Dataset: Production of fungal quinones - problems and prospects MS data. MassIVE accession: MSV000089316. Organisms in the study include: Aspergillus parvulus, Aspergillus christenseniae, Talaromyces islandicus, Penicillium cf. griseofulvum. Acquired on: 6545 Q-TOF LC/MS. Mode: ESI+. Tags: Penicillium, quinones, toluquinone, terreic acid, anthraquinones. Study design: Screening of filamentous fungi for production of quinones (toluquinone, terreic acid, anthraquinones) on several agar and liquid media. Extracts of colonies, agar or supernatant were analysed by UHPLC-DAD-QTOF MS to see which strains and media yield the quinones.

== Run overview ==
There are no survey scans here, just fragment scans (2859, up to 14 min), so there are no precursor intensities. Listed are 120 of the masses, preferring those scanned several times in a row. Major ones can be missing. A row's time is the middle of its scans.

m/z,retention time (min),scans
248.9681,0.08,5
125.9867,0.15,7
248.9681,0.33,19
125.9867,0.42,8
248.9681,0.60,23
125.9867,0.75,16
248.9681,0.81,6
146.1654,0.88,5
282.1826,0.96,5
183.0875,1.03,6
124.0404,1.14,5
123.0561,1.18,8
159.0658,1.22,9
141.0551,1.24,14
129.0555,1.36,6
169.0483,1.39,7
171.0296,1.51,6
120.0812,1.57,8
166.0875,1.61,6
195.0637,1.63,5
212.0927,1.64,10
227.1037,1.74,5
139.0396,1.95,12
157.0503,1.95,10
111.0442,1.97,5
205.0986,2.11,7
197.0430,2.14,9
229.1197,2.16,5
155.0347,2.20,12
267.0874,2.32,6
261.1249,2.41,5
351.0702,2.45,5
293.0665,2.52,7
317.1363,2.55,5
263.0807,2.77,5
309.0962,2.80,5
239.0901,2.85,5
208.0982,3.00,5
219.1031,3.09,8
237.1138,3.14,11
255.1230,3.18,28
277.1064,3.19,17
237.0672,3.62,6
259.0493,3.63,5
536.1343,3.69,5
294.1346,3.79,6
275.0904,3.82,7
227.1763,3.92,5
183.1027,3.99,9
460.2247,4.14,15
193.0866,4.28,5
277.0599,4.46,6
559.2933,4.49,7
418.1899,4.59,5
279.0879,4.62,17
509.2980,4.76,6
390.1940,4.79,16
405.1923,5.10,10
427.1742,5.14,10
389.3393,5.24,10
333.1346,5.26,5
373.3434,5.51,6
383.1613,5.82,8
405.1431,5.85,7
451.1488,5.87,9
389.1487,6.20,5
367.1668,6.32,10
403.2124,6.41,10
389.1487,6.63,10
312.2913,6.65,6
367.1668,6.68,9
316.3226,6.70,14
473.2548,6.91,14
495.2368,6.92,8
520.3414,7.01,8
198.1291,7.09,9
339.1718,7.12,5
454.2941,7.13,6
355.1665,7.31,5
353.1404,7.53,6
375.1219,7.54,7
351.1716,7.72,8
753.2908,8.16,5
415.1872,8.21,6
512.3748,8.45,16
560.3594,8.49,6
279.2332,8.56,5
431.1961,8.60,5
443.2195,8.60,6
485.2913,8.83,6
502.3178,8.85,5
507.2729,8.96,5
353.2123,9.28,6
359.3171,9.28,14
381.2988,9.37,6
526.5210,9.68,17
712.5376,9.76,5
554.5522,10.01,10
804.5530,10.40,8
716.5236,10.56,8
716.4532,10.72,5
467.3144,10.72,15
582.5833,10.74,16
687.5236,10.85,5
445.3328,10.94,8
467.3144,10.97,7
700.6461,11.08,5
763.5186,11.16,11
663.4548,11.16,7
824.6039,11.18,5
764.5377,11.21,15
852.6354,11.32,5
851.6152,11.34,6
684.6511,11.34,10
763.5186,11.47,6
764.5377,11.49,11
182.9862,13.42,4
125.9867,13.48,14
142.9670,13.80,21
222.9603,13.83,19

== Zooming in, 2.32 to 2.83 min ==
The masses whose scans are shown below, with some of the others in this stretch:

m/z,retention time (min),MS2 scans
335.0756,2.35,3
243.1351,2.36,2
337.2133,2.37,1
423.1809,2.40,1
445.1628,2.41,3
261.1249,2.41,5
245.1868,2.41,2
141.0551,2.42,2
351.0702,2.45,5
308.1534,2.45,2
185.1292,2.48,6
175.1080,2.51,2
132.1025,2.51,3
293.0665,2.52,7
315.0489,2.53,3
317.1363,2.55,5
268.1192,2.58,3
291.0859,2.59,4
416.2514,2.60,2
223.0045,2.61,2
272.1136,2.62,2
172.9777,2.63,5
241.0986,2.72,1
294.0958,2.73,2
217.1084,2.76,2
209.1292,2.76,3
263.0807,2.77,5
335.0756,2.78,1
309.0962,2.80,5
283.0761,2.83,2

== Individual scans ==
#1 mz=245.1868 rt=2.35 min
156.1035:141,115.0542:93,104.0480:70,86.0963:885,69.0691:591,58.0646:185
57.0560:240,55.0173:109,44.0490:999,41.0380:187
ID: Likely formula C12H24N2O3 ([M+H]+, ion C12H25N2O3+). (p = 0.97). Likely class: Carboxylic acids and derivatives.
Peak formulas, by exact mass:
- 115.0542: C9H7+
- 104.0480: C7H6N+
- 86.0963: C5H12N+
- 69.0691: C5H9+
- 58.0646: C3H8N+
- 55.0173: C3H3O+
- 44.0490: C2H6N+
- 41.0380: C3H5+

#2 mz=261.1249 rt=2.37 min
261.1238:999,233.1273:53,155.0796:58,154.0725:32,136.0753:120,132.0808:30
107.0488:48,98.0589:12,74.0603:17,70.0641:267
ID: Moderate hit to cyclo(tyrosyl-prolyl), O=C1C(Cc2ccc(O)cc2)N=C(O)C2CCCN12; C14H16N2O3 as [M+H]+. The formula is firmer than the structure. (Organic acids and derivatives > Carboxylic acids and derivatives).
Peak formulas, by exact mass:
- 261.1238: C14H17N2O3+ (precursor)
- 233.1273: C13H17N2O2+ loss of CO
- 154.0725: C7H10N2O2+•
- 136.0753: C8H10NO+
- 107.0488: C7H7O+
- 98.0589: C5H8NO+
- 70.0641: C4H8N+

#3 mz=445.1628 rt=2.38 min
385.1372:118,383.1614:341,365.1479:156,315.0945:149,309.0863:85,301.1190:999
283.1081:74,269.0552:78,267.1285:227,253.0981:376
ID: Likely formula C17H30N2O8S ([M+Na]+, ion C17H30N2NaO8S+). Another ion of the same compound would help confirm this. (p = 0.92).
Peak formulas, by exact mass:
- 385.1372: C15H26N2NaO6S+ loss of C2H4O2
- 383.1614: C16H28N2NaO5S+ loss of CH2O3
- 365.1479: C16H26N2NaO4S+ loss of CH4O4
- 309.0863: C12H18N2NaO4S+
- 283.1081: C11H20N2NaO3S+
- 269.0552: C9H14N2NaO4S+

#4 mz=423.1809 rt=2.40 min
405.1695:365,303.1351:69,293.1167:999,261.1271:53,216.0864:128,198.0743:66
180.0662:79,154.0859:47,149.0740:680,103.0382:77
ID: Comes out with scan 3, and the two masses fit one molecule, C17H30N2O8S, as [M+Na]+ there and [M+H]+ here. So this ion is probably C17H31N2O8S+.
Peak formulas, by exact mass:
- 405.1695: C17H29N2O7S+ loss of H2O
- 293.1167: C11H21N2O5S+
- 261.1271: C11H21N2O3S+
- 216.0864: C9H14NO5+
- 198.0743: C9H12NO4+
- 180.0662: C9H10NO3+
- 154.0859: C8H12NO2+
- 149.0740: C5H13N2OS+
- 103.0382: C4H7O3+
Possible structures for C17H30N2O8S [M+H]+ (probability):
- CC(C)(CO)C(O)C(=O)NCCC(=O)NCCSC(=O)CC(O)CCC(=O)O: 11%
- CC(O)(CC(=O)O)CC(=O)SCCNC(=O)CCNC(=O)C(O)C(C)(C)CO (in silico): 5%
- something else: 84%

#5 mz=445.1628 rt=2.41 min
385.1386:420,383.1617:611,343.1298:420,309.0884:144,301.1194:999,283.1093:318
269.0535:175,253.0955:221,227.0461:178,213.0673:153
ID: Likely formula C17H30N2O8S ([M+Na]+, ion C17H30N2NaO8S+). Another ion of the same compound would help confirm this. (p = 0.92).
Peak formulas, by exact mass:
- 385.1386: C15H26N2NaO6S+ loss of C2H4O2
- 383.1617: C16H28N2NaO5S+ loss of CH2O3
- 253.0955: C10H18N2NaO2S+

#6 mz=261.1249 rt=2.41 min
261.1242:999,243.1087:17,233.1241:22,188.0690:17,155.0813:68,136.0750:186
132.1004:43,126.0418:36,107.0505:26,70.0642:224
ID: Tentative: cyclo(tyrosyl-prolyl) (C14H16N2O3, [M+H]+), O=C1C(Cc2ccc(O)cc2)N=C(O)C2CCCN12, or a close isomer.
Peak formulas, by exact mass:
- 261.1242: C14H17N2O3+ (precursor)
- 155.0813: C7H11N2O2+
- 136.0750: C8H10NO+
- 70.0642: C4H8N+

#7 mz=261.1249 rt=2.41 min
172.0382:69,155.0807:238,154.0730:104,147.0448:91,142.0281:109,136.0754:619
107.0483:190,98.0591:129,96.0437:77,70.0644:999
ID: Level 3: C14H16N2O3 | [M+H]+ | cyclo(tyrosyl-prolyl) or isomer | O=C1C(Cc2ccc(O)cc2)N=C(O)C2CCCN12.
Peak formulas, by exact mass:
- 155.0807: C7H11N2O2+
- 154.0730: C7H10N2O2+•
- 147.0448: C9H7O2+
- 136.0754: C8H10NO+
- 107.0483: C7H7O+
- 98.0591: C5H8NO+
- 70.0644: C4H8N+

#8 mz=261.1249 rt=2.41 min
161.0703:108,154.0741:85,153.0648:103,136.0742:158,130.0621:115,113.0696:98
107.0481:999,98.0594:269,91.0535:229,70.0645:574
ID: C14H16N2O3, [M+H]+: cyclo(tyrosyl-prolyl) or an isomer (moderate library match). C1CCC2C(O)=NC(Cc3ccc(O)cc3)C(=O)N12.
Peak formulas, by exact mass:
- 153.0648: C7H9N2O2+
- 136.0742: C8H10NO+
- 113.0696: C5H9N2O+
- 107.0481: C7H7O+
- 98.0594: C5H8NO+
- 91.0535: C7H7+
- 70.0645: C4H8N+

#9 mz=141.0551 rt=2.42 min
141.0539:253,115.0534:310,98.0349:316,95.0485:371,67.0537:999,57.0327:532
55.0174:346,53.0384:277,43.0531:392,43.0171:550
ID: Best formula C7H8O3 as [M+H]+; not identified further.
Peak formulas, by exact mass:
- 141.0539: C7H9O3+ (precursor)
- 95.0485: C6H7O+ loss of CH2O2
- 67.0537: C5H7+ loss of C2H2O3
- 57.0327: C3H5O+ loss of C4H4O2
- 55.0174: C3H3O+ loss of C4H6O2
- 53.0384: C4H5+ loss of C3H4O3
- 43.0531: C3H7+ loss of C4H2O3
- 43.0171: C2H3O+ loss of C5H6O2

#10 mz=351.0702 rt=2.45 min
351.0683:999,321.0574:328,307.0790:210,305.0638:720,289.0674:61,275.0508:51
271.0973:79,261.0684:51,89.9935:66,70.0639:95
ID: Precursor loses CH2O to 321.0574, CO2 to 307.0790, CH2O2 to 305.0638. By mass alone: 70.0639 C4H8N+. No confident formula. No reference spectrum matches.

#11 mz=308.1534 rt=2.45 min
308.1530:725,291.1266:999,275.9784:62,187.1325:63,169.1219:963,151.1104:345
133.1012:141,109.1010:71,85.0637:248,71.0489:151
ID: The ion is C13H26NO5S+. (p = 1.00). Likely class: Carboxylic acids and derivatives.
Peak formulas, by exact mass:
- 308.1530: C13H26NO5S+ (precursor)
- 291.1266: C13H23O5S+ loss of NH3
- 187.1325: C10H19O3+
- 169.1219: C10H17O2+
- 151.1104: C10H15O+
- 133.1012: C10H13+
- 109.1010: C8H13+
- 85.0637: C5H9O+
- 71.0489: C4H7O+

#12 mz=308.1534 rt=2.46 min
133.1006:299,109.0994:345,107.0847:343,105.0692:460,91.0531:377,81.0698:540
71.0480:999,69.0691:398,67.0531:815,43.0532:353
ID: Likely formula C13H25NO5S ([M+H]+, ion C13H26NO5S+). (p = 0.95).
Peak formulas, by exact mass:
- 133.1006: C10H13+
- 107.0847: C8H11+
- 105.0692: C8H9+
- 91.0531: C7H7+
- 81.0698: C6H9+
- 71.0480: C4H7O+
- 69.0691: C5H9+
- 67.0531: C5H7+
- 43.0532: C3H7+

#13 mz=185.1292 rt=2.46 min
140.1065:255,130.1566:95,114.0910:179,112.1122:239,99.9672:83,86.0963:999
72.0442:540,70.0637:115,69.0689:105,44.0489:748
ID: The ion is C9H17N2O2+. (p = 1.00). Likely class: Carboxylic acids and derivatives.
Peak formulas, by exact mass:
- 140.1065: C8H14NO+ loss of CH3NO
- 114.0910: C6H12NO+ loss of C3H5NO
- 112.1122: C7H14N+ loss of C2H3NO2
- 86.0963: C5H12N+ loss of C4H5NO2
- 72.0442: C3H6NO+
- 70.0637: C4H8N+
- 69.0689: C5H9+
- 44.0489: C2H6N+

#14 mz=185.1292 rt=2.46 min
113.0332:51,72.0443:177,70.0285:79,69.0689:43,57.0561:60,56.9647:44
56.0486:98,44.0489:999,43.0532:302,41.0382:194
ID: Likely formula C9H16N2O2 ([M+H]+, ion C9H17N2O2+). (p = 0.97).
Peak formulas, by exact mass:
- 113.0332: C4H5N2O2+ loss of C5H12
- 72.0443: C3H6NO+
- 70.0285: C3H4NO+
- 69.0689: C5H9+
- 56.0486: C3H6N+
- 44.0489: C2H6N+
- 43.0532: C3H7+
- 41.0382: C3H5+

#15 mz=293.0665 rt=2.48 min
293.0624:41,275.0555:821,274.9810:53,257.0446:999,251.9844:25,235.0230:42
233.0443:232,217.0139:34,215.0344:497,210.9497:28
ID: Likely formula C14H12O7 ([M+H]+, ion C14H13O7+). (p = 0.98).
Peak formulas, by exact mass:
- 293.0624: C14H13O7+ (precursor)
- 275.0555: C14H11O6+ loss of H2O
- 257.0446: C14H9O5+ loss of 2 H2O
- 235.0230: C11H7O6+ loss of C3H6O
- 233.0443: C12H9O5+ loss of C2H4O2
- 215.0344: C12H7O4+ loss of C2H6O3
Possible structures for C14H12O7 [M+H]+ (probability):
- CC(=O)CC(O)c1coc2cc(O)cc(C(=O)O)c2c1=O: 17%
- something else: 83%

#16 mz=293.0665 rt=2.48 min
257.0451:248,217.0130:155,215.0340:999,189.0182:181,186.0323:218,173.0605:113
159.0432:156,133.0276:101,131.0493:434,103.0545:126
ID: Likely formula C14H12O7 ([M+H]+, ion C14H13O7+). (p = 0.95).
Peak formulas, by exact mass:
- 257.0451: C14H9O5+ loss of 2 H2O
- 215.0340: C12H7O4+ loss of C2H6O3
- 159.0432: C10H7O2+
- 133.0276: C8H5O2+
- 131.0493: C9H7O+
- 103.0545: C8H7+
Possible structures for C14H12O7 [M+H]+ (probability):
- CC(=O)CC(O)c1coc2cc(O)cc(C(=O)O)c2c1=O: 23%
- 3,4,5-triacetylphthalic acid, CC(=O)c1cc(C(=O)O)c(C(=O)O)c(C(C)=O)c1C(C)=O: 3%
- something else: 74%

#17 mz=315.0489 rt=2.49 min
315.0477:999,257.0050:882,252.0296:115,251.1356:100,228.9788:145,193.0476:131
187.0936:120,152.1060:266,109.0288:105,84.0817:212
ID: Elutes with scan 15, and the two masses fit one molecule, C14H12O7, as [M+H]+ there and [M+Na]+ here. Without that clue: By mass alone: 109.0288 C6H5O2+, 84.0817 C5H10N+. Possible markers: 84.0817 (lysine or pipecolate immonium). No confident formula. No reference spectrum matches.

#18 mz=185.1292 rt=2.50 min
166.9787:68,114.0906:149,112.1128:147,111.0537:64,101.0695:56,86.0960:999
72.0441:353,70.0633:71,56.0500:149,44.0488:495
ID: The ion is C9H17N2O2+. (p = 1.00). Likely class: Carboxylic acids and derivatives.
Peak formulas, by exact mass:
- 114.0906: C6H12NO+ loss of C3H5NO
- 112.1128: C7H14N+ loss of C2H3NO2
- 111.0537: C5H7N2O+ loss of C4H10O
- 101.0695: C4H9N2O+ loss of C5H8O
- 86.0960: C5H12N+ loss of C4H5NO2
- 72.0441: C3H6NO+
- 56.0500: C3H6N+
- 44.0488: C2H6N+

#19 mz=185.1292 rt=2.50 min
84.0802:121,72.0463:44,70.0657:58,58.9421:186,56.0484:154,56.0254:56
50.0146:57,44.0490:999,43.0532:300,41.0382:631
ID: Likely formula C9H16N2O2 ([M+H]+, ion C9H17N2O2+). (p = 0.96).
Peak formulas, by exact mass:
- 84.0802: C5H10N+
- 70.0657: C4H8N+
- 56.0484: C3H6N+
- 44.0490: C2H6N+
- 43.0532: C3H7+
- 41.0382: C3H5+

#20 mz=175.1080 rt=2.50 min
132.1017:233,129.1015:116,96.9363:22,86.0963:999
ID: [M+H]+ of C7H14N2O3; a weak lead is 2-(carbamoylamino)-3-methylpentanoic acid, CCC(C)C(NC(N)=O)C(=O)O or something close to it. (p = 0.51). Likely class: Carboxylic acids and derivatives.
Peak formulas, by exact mass:
- 132.1017: C6H14NO2+ loss of HNCO
- 129.1015: C6H13N2O+ loss of CH2O2
- 86.0963: C5H12N+ loss of C2H3NO3
Possible structures for C7H14N2O3 [M+H]+ (probability):
- 2-(carbamoylamino)-3-methylpentanoic acid, CCC(C)C(NC(N)=O)C(=O)O: 40%
- CC(C)CC(NC(N)=O)C(=O)O: 4%
- something else: 56%

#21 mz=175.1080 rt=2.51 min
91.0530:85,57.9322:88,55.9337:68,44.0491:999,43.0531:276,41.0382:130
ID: Likely formula C7H14N2O3 ([M+H]+, ion C7H15N2O3+). (p = 0.97). Likely class: Carboxylic acids and derivatives.
Peak formulas, by exact mass:
- 44.0491: C2H6N+
- 43.0531: C3H7+
- 41.0382: C3H5+
Possible structures for C7H14N2O3 [M+H]+ (probability):
- CC(C)CC(NC(N)=O)C(=O)O: 12%
- carbamoyl (2S)-2-amino-4-methylpentanoate, CC(C)CC(N)C(=O)OC(N)=O: 6%
- something else: 82%

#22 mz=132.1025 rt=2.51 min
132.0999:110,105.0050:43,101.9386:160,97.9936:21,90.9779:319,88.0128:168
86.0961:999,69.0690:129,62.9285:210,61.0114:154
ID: Likely formula C6H13NO2 ([M+H]+, ion C6H14NO2+). (p = 0.90). Likely class: Carboxylic acids and derivatives. A better scan would help confirm this.
Peak formulas, by exact mass:
- 86.0961: C5H12N+ loss of CH2O2
- 69.0690: C5H9+ loss of CH5NO2
Possible structures for C6H13NO2 [M+H]+ (probability):
- Leucine, CC(C)CC(N)C(=O)O: 49%
- Isoleucine, CCC(C)C(N)C(=O)O: 9%
- something else: 42%

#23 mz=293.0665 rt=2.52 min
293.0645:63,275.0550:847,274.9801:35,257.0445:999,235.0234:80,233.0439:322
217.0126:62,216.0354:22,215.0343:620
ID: Likely formula C14H12O7 ([M+H]+, ion C14H13O7+). (p = 0.99).
Peak formulas, by exact mass:
- 293.0645: C14H13O7+ (precursor)
- 275.0550: C14H11O6+ loss of H2O
- 257.0445: C14H9O5+ loss of 2 H2O
- 235.0234: C11H7O6+ loss of C3H6O
- 233.0439: C12H9O5+ loss of C2H4O2
- 215.0343: C12H7O4+ loss of C2H6O3
Possible structures for C14H12O7 [M+H]+ (probability):
- CC(=O)CC(O)c1coc2cc(O)cc(C(=O)O)c2c1=O: 17%
- something else: 83%

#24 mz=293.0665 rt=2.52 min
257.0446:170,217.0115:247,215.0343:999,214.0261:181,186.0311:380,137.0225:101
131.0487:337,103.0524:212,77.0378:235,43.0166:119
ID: Likely formula C14H12O7 ([M+H]+, ion C14H13O7+). (p = 0.94).
Peak formulas, by exact mass:
- 257.0446: C14H9O5+ loss of 2 H2O
- 215.0343: C12H7O4+ loss of C2H6O3
- 186.0311: C11H6O3+•
- 137.0225: C7H5O3+
- 131.0487: C9H7O+
- 77.0378: C6H5+
- 43.0166: C2H3O+
Possible structures for C14H12O7 [M+H]+ (probability):
- CC(=O)CC(O)c1coc2cc(O)cc(C(=O)O)c2c1=O: 23%
- 3,4,5-triacetylphthalic acid, CC(=O)c1cc(C(=O)O)c(C(=O)O)c(C(C)=O)c1C(C)=O: 3%
- something else: 74%

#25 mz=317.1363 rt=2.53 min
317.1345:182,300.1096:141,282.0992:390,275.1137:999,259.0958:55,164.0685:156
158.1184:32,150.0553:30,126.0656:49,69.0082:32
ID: No confident formula. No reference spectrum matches.

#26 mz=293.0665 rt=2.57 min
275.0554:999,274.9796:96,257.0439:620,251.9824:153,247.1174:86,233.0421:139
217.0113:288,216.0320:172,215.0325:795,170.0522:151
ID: Likely formula C14H12O7 ([M+H]+, ion C14H13O7+). (p = 0.94).
Peak formulas, by exact mass:
- 275.0554: C14H11O6+ loss of H2O
- 257.0439: C14H9O5+ loss of 2 H2O
- 233.0421: C12H9O5+ loss of C2H4O2
- 215.0325: C12H7O4+ loss of C2H6O3
Possible structures for C14H12O7 [M+H]+ (probability):
- CC(=O)CC(O)c1coc2cc(O)cc(C(=O)O)c2c1=O: 16%
- something else: 84%

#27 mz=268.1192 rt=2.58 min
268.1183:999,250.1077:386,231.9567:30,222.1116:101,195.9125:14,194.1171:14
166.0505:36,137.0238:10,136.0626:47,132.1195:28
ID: Likely formula C13H17NO5 ([M+H]+, ion C13H18NO5+). (p = 0.94).
Peak formulas, by exact mass:
- 268.1183: C13H18NO5+ (precursor)
- 250.1077: C13H16NO4+ loss of H2O
- 222.1116: C12H16NO3+ loss of CH2O2
- 166.0505: C8H8NO3+

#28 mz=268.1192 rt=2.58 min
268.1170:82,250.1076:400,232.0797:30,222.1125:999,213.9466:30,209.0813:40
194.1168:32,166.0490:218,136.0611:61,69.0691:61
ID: Likely formula C13H17NO5 ([M+H]+, ion C13H18NO5+). (p = 0.95).
Peak formulas, by exact mass:
- 268.1170: C13H18NO5+ (precursor)
- 250.1076: C13H16NO4+ loss of H2O
- 222.1125: C12H16NO3+ loss of CH2O2
- 209.0813: C11H13O4+ loss of C2H5NO
- 166.0490: C8H8NO3+
- 136.0611: C4H10NO4+
- 69.0691: C5H9+

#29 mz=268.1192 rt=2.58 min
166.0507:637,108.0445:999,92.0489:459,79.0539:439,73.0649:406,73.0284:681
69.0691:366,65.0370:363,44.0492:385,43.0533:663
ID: Likely formula C13H17NO5 ([M+H]+, ion C13H18NO5+). (p = 0.91).
Peak formulas, by exact mass:
- 108.0445: C6H6NO+
- 92.0489: C6H6N+
- 79.0539: C6H7+
- 73.0649: C4H9O+
- 73.0284: C3H5O2+
- 69.0691: C5H9+
- 44.0492: C2H6N+
- 43.0533: C3H7+

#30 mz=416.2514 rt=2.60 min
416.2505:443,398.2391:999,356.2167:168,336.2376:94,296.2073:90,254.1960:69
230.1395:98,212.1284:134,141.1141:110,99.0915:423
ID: Precursor loses H2O to 398.2391. By mass alone: 99.0915 C5H11N2+. Tentative formulas, best first: C18H34N5O6+ 0.24. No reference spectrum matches.

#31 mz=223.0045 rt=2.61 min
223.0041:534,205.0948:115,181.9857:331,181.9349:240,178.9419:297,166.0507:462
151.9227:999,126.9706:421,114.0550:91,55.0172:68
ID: By mass alone: 55.0172 C3H3O+. No confident formula. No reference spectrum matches.

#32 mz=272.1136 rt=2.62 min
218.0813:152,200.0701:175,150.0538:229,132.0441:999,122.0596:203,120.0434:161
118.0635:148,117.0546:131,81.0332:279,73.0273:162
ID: [M+H]+ of C12H17NO6; best candidate, uncertain: O=C(O)c1ccccc1NCC(O)C(O)C(O)CO. (p = 0.70). Likely class: Benzene and substituted derivatives.
Peak formulas, by exact mass:
- 218.0813: C12H12NO3+ loss of 3 H2O
- 200.0701: C12H10NO2+
- 150.0538: C8H8NO2+
- 132.0441: C8H6NO+
- 122.0596: C7H8NO+
- 120.0434: C7H6NO+
- 118.0635: C8H8N+
- 117.0546: C5H9O3+
- 81.0332: C5H5O+
- 73.0273: C3H5O2+
Possible structures for C12H17NO6 [M+H]+ (probability):
- O=C(O)c1ccccc1NCC(O)C(O)C(O)CO: 70%
- something else: 30%

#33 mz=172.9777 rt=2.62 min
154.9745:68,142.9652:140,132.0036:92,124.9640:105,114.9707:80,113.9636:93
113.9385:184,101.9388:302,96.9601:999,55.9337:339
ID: Likely inorganic or metal-containing ion. (p = 0.80)

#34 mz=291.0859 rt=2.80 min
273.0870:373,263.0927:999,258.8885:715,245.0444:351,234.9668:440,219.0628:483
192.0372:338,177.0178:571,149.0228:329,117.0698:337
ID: By mass alone: 117.0698 C9H9+. No confident formula. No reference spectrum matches.

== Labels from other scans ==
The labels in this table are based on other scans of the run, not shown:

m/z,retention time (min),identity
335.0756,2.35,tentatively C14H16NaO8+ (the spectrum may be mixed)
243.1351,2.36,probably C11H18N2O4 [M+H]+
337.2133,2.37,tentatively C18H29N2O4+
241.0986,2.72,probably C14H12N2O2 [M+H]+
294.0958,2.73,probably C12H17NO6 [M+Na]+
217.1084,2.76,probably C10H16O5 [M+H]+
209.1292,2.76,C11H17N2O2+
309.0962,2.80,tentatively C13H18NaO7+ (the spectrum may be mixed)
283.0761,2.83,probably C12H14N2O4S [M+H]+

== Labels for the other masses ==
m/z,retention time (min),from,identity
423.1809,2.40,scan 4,probably C17H30N2O8S [M+H]+
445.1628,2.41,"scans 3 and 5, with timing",probably [M+Na]+ of the molecule that gives 423.1809 (C17H30N2O8S)
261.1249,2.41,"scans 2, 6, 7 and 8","tentatively cyclo(tyrosyl-prolyl) or an isomer, C14H16N2O3 [M+H]+"
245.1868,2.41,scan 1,probably C12H24N2O3 [M+H]+
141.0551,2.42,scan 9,probably C7H8O3 [M+H]+
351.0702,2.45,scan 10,unassigned
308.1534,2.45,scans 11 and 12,probably C13H25NO5S [M+H]+
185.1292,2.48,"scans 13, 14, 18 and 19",probably C9H16N2O2 [M+H]+
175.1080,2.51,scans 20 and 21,"tentatively 2-(carbamoylamino)-3-methylpentanoic acid or an isomer, C7H14N2O3 [M+H]+"
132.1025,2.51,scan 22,probably C6H13NO2 [M+H]+
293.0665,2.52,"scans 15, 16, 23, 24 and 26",probably C14H12O7 [M+H]+
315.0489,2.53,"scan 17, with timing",probably [M+Na]+ of the molecule that gives 293.0665 (C14H12O7)
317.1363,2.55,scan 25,unassigned
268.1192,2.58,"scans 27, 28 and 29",probably C13H17NO5 [M+H]+
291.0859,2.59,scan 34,unassigned
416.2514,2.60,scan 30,unassigned
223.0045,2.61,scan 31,unassigned
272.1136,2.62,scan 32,"tentatively O=C(O)c1ccccc1NCC(O)C(O)C(O)CO, C12H17NO6 [M+H]+"
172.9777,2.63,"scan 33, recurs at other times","probably an inorganic or metal-containing ion (perhaps background, or a peak's tail)"
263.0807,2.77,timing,probably [M+Na]+ of the molecule that gives 241.0986 (C14H12N2O2)
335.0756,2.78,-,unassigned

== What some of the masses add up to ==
- At 2.40 min, 2 masses probably come from one molecule, C17H30N2O8S: 423.1809 [M+H]+ and 445.1628 [M+Na]+.
- At 2.52 min, 2 masses probably come from one molecule, C14H12O7: 293.0665 [M+H]+ and 315.0489 [M+Na]+.
- At 2.72 min, 2 masses probably come from one molecule, C14H12N2O2: 241.0986 [M+H]+ and 263.0807 [M+Na]+.